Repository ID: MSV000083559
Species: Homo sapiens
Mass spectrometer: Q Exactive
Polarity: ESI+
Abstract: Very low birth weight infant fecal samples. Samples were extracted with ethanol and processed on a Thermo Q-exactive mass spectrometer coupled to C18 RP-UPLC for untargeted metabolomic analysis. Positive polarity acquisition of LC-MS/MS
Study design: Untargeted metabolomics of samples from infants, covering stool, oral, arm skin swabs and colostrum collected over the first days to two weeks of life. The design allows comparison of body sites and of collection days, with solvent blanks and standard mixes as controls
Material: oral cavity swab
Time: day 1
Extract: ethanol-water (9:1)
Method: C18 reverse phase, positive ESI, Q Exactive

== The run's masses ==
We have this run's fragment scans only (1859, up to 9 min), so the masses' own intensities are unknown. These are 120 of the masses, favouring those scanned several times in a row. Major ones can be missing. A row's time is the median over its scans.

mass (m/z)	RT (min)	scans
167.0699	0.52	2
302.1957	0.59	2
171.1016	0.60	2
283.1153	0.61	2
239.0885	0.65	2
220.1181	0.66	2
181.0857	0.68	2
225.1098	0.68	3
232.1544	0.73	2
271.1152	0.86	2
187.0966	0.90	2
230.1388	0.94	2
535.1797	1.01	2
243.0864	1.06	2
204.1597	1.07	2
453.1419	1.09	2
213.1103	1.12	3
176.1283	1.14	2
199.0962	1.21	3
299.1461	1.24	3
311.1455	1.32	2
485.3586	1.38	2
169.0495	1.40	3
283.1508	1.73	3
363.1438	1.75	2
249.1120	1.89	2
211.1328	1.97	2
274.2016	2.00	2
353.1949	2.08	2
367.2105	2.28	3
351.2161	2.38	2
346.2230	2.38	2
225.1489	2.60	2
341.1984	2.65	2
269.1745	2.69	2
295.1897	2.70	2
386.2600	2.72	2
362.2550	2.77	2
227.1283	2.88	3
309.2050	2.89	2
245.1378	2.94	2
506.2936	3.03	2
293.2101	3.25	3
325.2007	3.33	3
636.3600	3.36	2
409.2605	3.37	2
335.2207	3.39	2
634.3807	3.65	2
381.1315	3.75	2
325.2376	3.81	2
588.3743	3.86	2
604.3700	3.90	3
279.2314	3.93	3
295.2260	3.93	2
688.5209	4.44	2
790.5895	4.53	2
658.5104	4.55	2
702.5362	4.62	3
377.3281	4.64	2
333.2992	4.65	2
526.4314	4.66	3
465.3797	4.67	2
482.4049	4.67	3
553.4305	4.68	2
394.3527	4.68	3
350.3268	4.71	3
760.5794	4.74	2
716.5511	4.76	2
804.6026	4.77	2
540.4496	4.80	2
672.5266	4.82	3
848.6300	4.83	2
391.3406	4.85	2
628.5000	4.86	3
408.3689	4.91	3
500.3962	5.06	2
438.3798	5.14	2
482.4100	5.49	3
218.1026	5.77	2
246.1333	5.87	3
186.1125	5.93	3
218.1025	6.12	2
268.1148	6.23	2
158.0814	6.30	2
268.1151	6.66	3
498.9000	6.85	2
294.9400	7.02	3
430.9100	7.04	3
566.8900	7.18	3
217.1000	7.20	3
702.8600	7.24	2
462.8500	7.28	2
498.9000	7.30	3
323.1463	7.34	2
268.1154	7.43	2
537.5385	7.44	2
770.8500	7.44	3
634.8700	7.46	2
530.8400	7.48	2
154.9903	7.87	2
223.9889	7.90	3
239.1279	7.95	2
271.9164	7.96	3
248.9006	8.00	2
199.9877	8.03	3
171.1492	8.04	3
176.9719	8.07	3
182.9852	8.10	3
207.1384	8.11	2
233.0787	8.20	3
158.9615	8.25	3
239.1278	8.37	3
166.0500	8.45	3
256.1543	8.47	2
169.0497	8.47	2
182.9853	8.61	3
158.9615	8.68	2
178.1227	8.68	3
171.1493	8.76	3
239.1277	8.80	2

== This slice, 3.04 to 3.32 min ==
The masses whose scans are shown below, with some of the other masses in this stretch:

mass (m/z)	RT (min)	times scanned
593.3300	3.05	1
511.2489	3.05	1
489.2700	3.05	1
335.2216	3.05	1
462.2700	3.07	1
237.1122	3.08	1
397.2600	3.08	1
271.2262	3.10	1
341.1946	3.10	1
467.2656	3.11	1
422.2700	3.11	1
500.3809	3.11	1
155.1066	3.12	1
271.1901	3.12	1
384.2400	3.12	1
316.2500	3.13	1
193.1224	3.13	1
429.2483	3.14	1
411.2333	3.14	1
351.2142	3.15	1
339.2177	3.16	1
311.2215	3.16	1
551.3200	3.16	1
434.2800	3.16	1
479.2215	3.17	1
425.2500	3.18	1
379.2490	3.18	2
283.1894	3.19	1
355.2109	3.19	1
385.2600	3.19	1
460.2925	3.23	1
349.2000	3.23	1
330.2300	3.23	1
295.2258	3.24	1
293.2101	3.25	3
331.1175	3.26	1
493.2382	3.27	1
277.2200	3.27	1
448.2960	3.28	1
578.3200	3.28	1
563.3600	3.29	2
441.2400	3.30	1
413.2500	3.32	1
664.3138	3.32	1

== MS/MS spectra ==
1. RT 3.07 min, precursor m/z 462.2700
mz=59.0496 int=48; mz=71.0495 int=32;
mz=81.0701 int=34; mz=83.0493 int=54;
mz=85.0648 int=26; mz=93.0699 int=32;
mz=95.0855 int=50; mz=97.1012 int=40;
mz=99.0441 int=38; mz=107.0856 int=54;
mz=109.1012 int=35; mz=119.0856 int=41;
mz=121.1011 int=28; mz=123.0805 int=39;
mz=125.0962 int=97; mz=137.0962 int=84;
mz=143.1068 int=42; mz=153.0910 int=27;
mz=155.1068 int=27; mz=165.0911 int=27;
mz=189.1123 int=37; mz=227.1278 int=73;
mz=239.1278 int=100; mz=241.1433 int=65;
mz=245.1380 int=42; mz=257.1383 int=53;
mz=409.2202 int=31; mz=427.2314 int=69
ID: Likely formula C22H36O9 ([M+NH4]+, ion C22H40NO9+).

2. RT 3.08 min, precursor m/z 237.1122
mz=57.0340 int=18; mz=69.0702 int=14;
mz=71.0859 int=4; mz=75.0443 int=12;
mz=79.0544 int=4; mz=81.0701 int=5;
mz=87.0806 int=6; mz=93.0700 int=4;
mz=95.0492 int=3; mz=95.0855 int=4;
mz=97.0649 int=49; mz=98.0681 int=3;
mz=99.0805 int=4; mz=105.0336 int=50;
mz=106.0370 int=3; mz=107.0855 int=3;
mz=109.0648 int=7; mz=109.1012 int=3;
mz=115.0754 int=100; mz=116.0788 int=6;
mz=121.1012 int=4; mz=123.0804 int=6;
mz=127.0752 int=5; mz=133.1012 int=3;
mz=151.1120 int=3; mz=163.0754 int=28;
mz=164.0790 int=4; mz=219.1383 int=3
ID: Likely formula C13H16O4 ([M+H]+, ion C13H17O4+). Class: Benzene and substituted derivatives.

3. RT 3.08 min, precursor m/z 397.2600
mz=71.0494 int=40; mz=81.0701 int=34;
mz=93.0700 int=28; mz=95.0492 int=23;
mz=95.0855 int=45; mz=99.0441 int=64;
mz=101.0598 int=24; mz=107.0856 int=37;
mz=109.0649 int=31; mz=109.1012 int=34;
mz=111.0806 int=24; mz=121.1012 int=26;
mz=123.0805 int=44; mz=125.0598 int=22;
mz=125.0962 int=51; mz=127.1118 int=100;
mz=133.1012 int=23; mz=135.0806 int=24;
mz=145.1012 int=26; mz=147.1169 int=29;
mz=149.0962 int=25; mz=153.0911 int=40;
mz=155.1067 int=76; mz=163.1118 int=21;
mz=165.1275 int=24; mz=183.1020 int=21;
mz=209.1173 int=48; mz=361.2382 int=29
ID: The ion is C22H37O6+. This ion alone may not settle the call.

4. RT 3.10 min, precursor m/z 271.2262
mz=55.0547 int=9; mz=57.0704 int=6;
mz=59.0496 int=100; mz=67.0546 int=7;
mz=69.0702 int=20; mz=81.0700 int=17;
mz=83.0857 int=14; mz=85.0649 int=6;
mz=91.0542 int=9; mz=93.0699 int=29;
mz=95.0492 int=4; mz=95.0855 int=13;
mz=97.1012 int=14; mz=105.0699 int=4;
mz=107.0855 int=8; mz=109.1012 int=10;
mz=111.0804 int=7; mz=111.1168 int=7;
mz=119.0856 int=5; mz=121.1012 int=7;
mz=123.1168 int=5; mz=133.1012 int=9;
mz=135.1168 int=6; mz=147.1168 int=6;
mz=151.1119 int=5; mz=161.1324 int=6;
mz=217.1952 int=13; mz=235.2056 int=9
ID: Likely formula C16H30O3 ([M+H]+, ion C16H31O3+).

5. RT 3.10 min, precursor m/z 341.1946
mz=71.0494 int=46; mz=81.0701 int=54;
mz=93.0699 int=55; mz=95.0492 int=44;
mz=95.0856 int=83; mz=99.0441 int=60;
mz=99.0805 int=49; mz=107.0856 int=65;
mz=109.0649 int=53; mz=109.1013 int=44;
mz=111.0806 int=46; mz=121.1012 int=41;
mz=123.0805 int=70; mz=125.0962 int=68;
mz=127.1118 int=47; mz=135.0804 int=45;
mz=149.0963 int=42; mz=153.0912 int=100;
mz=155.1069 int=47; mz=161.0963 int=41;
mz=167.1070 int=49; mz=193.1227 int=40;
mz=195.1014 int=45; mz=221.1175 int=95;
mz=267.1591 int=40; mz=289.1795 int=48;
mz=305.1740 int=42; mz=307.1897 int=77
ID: The ion is C18H29O6+.

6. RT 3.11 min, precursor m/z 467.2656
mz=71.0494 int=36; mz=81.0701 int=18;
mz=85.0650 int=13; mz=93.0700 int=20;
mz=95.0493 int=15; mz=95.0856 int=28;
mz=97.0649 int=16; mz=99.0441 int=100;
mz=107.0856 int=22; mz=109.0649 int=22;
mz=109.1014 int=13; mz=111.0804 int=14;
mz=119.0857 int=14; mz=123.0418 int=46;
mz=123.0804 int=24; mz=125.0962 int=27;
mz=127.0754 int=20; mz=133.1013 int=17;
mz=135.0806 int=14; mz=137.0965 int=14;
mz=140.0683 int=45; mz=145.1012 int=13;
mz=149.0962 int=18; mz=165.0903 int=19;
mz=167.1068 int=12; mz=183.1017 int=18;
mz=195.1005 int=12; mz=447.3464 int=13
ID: Small ions: 133.1013 C10H13+, 107.0856 C8H11+, 95.0856 C7H11+, 93.0700 C7H9+, 81.0701 C6H9+. Formula candidates: C26H35N4O4+ 0.20. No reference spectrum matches.

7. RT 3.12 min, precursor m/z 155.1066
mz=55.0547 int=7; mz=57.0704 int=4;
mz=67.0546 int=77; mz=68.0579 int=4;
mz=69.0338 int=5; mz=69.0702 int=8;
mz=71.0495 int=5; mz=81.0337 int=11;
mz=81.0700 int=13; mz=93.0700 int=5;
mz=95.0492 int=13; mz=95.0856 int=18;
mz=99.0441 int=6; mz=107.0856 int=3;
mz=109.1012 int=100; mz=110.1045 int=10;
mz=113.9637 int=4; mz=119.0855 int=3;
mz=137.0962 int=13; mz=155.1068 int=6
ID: Fragments: 109.1012 C8H13+, 95.0856 C7H11+, 67.0546 C5H7+. The ion is C9H15O2+.

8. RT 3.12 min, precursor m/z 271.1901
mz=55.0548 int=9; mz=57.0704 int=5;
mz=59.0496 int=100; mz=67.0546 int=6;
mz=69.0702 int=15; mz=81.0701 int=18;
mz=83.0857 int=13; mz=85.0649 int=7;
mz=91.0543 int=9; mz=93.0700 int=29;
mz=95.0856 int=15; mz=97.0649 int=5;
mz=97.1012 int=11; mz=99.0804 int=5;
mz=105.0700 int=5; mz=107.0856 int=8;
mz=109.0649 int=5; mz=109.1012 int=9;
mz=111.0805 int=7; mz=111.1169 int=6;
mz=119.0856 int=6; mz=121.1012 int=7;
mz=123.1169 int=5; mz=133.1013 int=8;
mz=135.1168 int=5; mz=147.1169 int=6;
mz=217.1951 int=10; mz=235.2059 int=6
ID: Likely formula C15H26O4 ([M+H]+, ion C15H27O4+).

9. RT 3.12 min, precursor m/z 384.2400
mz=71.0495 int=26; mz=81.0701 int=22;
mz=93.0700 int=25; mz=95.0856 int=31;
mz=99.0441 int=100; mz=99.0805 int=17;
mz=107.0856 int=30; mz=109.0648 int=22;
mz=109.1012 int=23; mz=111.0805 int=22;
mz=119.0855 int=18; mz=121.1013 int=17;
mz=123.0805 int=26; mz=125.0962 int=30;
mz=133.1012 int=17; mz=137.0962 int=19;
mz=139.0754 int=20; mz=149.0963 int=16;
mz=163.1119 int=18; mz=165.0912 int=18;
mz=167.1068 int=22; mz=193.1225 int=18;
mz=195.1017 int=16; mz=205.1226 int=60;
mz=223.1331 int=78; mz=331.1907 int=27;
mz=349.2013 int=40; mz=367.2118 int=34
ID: Assigned ions: 367.2118 C20H31O6+, 349.2013 C20H29O5+, 223.1331 C13H19O3+, 205.1226 C13H17O2+, 99.0441 C5H7O2+, 95.0856 C7H11+. Likely formula C20H30O6 ([M+NH4]+, ion C20H34NO6+).

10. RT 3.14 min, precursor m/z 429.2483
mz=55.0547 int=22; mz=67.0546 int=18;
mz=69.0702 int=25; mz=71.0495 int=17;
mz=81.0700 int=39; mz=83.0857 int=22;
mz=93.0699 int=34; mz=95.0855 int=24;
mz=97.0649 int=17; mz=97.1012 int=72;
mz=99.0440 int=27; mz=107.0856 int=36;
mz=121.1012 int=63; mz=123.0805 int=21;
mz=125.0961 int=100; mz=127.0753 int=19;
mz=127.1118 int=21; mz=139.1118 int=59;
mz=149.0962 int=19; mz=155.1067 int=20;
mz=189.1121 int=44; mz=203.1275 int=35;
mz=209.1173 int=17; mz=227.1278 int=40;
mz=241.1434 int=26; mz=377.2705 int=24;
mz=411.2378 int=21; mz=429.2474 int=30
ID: Peaks explained: 121.1012 C9H13+, 97.1012 C7H13+. The ion is C22H37O8+.

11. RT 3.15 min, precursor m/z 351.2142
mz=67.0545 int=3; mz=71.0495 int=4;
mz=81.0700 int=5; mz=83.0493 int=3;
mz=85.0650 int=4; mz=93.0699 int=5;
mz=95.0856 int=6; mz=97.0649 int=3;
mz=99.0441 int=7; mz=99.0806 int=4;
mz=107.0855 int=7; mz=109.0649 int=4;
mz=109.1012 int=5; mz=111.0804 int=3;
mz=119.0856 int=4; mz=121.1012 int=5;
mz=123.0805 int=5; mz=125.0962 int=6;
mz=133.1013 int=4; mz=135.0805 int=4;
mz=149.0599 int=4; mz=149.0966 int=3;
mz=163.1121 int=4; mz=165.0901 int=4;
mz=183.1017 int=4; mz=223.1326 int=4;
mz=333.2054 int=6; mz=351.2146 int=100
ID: Likely formula C18H32O5 ([M+Na]+, ion C18H32NaO5+). This ion alone may not settle the call.

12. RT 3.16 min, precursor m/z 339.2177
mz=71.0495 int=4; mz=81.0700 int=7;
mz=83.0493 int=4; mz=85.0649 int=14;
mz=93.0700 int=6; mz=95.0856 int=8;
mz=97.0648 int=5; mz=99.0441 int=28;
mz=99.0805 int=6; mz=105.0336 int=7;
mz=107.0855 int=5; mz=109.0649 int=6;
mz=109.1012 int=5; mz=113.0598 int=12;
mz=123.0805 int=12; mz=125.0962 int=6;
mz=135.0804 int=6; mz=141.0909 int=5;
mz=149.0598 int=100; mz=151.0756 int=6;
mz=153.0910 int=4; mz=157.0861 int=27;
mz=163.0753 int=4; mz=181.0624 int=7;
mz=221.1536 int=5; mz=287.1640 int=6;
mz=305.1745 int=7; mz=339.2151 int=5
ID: Peaks explained: 157.0861 C8H13O3+, 149.0598 C9H9O2+, 99.0441 C5H7O2+, 85.0649 C5H9O+. Ion formula probably C19H31O5+.

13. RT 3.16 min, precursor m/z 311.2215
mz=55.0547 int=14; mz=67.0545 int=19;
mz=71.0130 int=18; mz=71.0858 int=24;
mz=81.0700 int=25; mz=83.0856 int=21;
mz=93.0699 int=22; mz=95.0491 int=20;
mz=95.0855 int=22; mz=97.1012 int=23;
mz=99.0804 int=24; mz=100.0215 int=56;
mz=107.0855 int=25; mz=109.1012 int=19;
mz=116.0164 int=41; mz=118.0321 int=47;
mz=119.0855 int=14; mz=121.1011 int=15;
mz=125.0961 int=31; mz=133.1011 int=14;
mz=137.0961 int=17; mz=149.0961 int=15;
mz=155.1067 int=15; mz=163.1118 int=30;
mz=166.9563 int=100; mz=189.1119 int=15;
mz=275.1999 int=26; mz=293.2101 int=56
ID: Losses from the precursor: H2O to 293.2101, 2 H2O to 275.1999. The ion is C18H31O4+. A better scan would help confirm this.

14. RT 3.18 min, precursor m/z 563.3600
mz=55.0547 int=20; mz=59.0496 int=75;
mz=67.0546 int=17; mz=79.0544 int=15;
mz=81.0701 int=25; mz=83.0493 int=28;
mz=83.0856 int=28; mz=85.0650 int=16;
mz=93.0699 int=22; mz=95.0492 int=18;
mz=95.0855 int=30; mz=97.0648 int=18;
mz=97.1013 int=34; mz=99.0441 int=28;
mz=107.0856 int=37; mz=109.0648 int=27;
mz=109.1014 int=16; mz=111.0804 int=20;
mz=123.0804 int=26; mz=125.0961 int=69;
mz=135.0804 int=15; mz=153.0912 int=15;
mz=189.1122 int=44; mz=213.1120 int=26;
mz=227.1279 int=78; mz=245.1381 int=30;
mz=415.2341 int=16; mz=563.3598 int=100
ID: Small ions: 107.0856 C8H11+, 97.1013 C7H13+, 95.0855 C7H11+, 83.0856 C6H11+, 59.0496 C3H7O+. Formula candidates: C32H51O8+ 0.20. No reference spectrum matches.

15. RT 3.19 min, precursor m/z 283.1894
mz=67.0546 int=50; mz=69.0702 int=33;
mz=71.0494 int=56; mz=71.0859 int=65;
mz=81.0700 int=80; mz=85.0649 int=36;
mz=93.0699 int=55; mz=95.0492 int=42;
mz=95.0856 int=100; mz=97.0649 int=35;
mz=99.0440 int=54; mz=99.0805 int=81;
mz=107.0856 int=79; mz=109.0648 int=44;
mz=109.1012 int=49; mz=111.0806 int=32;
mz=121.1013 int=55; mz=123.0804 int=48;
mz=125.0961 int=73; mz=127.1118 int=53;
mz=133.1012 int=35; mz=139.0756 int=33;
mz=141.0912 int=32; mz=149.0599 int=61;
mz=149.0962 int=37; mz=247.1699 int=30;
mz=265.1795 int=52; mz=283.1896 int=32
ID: The ion is C16H27O4+.

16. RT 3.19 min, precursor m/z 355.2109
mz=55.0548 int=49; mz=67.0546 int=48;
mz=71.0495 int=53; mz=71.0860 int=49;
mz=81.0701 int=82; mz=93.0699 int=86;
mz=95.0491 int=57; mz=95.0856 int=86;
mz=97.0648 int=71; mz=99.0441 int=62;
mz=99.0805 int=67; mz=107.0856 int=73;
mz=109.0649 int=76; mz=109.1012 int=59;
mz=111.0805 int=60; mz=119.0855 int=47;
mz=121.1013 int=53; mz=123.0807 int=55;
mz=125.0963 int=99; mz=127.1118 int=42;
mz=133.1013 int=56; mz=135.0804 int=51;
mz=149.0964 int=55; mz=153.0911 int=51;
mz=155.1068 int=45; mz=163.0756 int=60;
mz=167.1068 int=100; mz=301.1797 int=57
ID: Assigned product ions: 167.1068 C10H15O2+, 109.0649 C7H9O+, 107.0856 C8H11+, 95.0856 C7H11+, 93.0699 C7H9+, 81.0701 C6H9+. Ion formula probably C19H31O6+.

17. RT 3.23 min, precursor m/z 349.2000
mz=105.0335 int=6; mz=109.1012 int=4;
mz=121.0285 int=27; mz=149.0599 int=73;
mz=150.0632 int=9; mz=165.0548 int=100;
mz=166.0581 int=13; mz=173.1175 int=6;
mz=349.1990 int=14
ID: Ion formula probably C20H29O5+. May be an in-source fragment.

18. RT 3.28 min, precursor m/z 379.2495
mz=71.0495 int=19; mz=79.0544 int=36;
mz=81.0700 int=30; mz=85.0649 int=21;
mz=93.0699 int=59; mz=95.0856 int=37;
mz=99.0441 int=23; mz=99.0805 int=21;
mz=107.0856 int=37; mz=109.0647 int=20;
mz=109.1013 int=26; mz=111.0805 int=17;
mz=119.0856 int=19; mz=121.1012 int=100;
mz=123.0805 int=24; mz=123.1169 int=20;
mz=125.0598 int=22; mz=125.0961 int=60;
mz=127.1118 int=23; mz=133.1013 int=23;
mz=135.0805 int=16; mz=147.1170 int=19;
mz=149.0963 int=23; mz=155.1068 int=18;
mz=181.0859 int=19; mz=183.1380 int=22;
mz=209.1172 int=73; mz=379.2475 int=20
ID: Likely formula C22H34O5 ([M+H]+, ion C22H35O5+).

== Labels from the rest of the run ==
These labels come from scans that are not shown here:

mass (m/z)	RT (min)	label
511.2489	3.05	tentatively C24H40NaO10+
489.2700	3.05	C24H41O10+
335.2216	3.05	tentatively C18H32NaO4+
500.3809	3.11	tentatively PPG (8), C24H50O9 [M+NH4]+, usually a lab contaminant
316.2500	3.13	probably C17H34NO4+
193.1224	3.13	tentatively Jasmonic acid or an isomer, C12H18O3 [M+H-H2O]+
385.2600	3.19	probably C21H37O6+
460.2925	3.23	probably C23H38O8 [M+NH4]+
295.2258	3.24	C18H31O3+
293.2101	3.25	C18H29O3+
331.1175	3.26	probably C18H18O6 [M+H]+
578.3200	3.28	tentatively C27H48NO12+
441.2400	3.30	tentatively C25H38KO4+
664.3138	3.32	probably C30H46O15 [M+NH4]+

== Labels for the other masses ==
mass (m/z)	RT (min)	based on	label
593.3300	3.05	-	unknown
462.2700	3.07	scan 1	probably C22H36O9 [M+NH4]+
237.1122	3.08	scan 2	probably C13H16O4 [M+H]+
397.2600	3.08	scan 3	probably C22H37O6+
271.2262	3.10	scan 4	probably C16H30O3 [M+H]+
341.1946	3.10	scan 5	C18H29O6+
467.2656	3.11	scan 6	unknown
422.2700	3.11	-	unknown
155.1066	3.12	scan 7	C9H15O2+
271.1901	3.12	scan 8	probably C15H26O4 [M+H]+
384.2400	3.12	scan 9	probably C20H30O6 [M+NH4]+
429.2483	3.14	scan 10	C22H37O8+
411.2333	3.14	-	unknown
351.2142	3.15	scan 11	probably C18H32O5 [M+Na]+
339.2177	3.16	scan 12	tentatively C19H31O5+
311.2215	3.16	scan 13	probably C18H31O4+
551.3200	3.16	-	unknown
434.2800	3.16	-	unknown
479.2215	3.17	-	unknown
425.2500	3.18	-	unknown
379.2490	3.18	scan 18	probably C22H34O5 [M+H]+
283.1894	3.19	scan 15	C16H27O4+
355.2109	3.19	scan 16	tentatively C19H31O6+
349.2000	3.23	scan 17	tentatively C20H29O5+
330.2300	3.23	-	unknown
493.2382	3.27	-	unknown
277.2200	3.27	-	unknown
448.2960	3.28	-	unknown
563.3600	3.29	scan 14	unknown
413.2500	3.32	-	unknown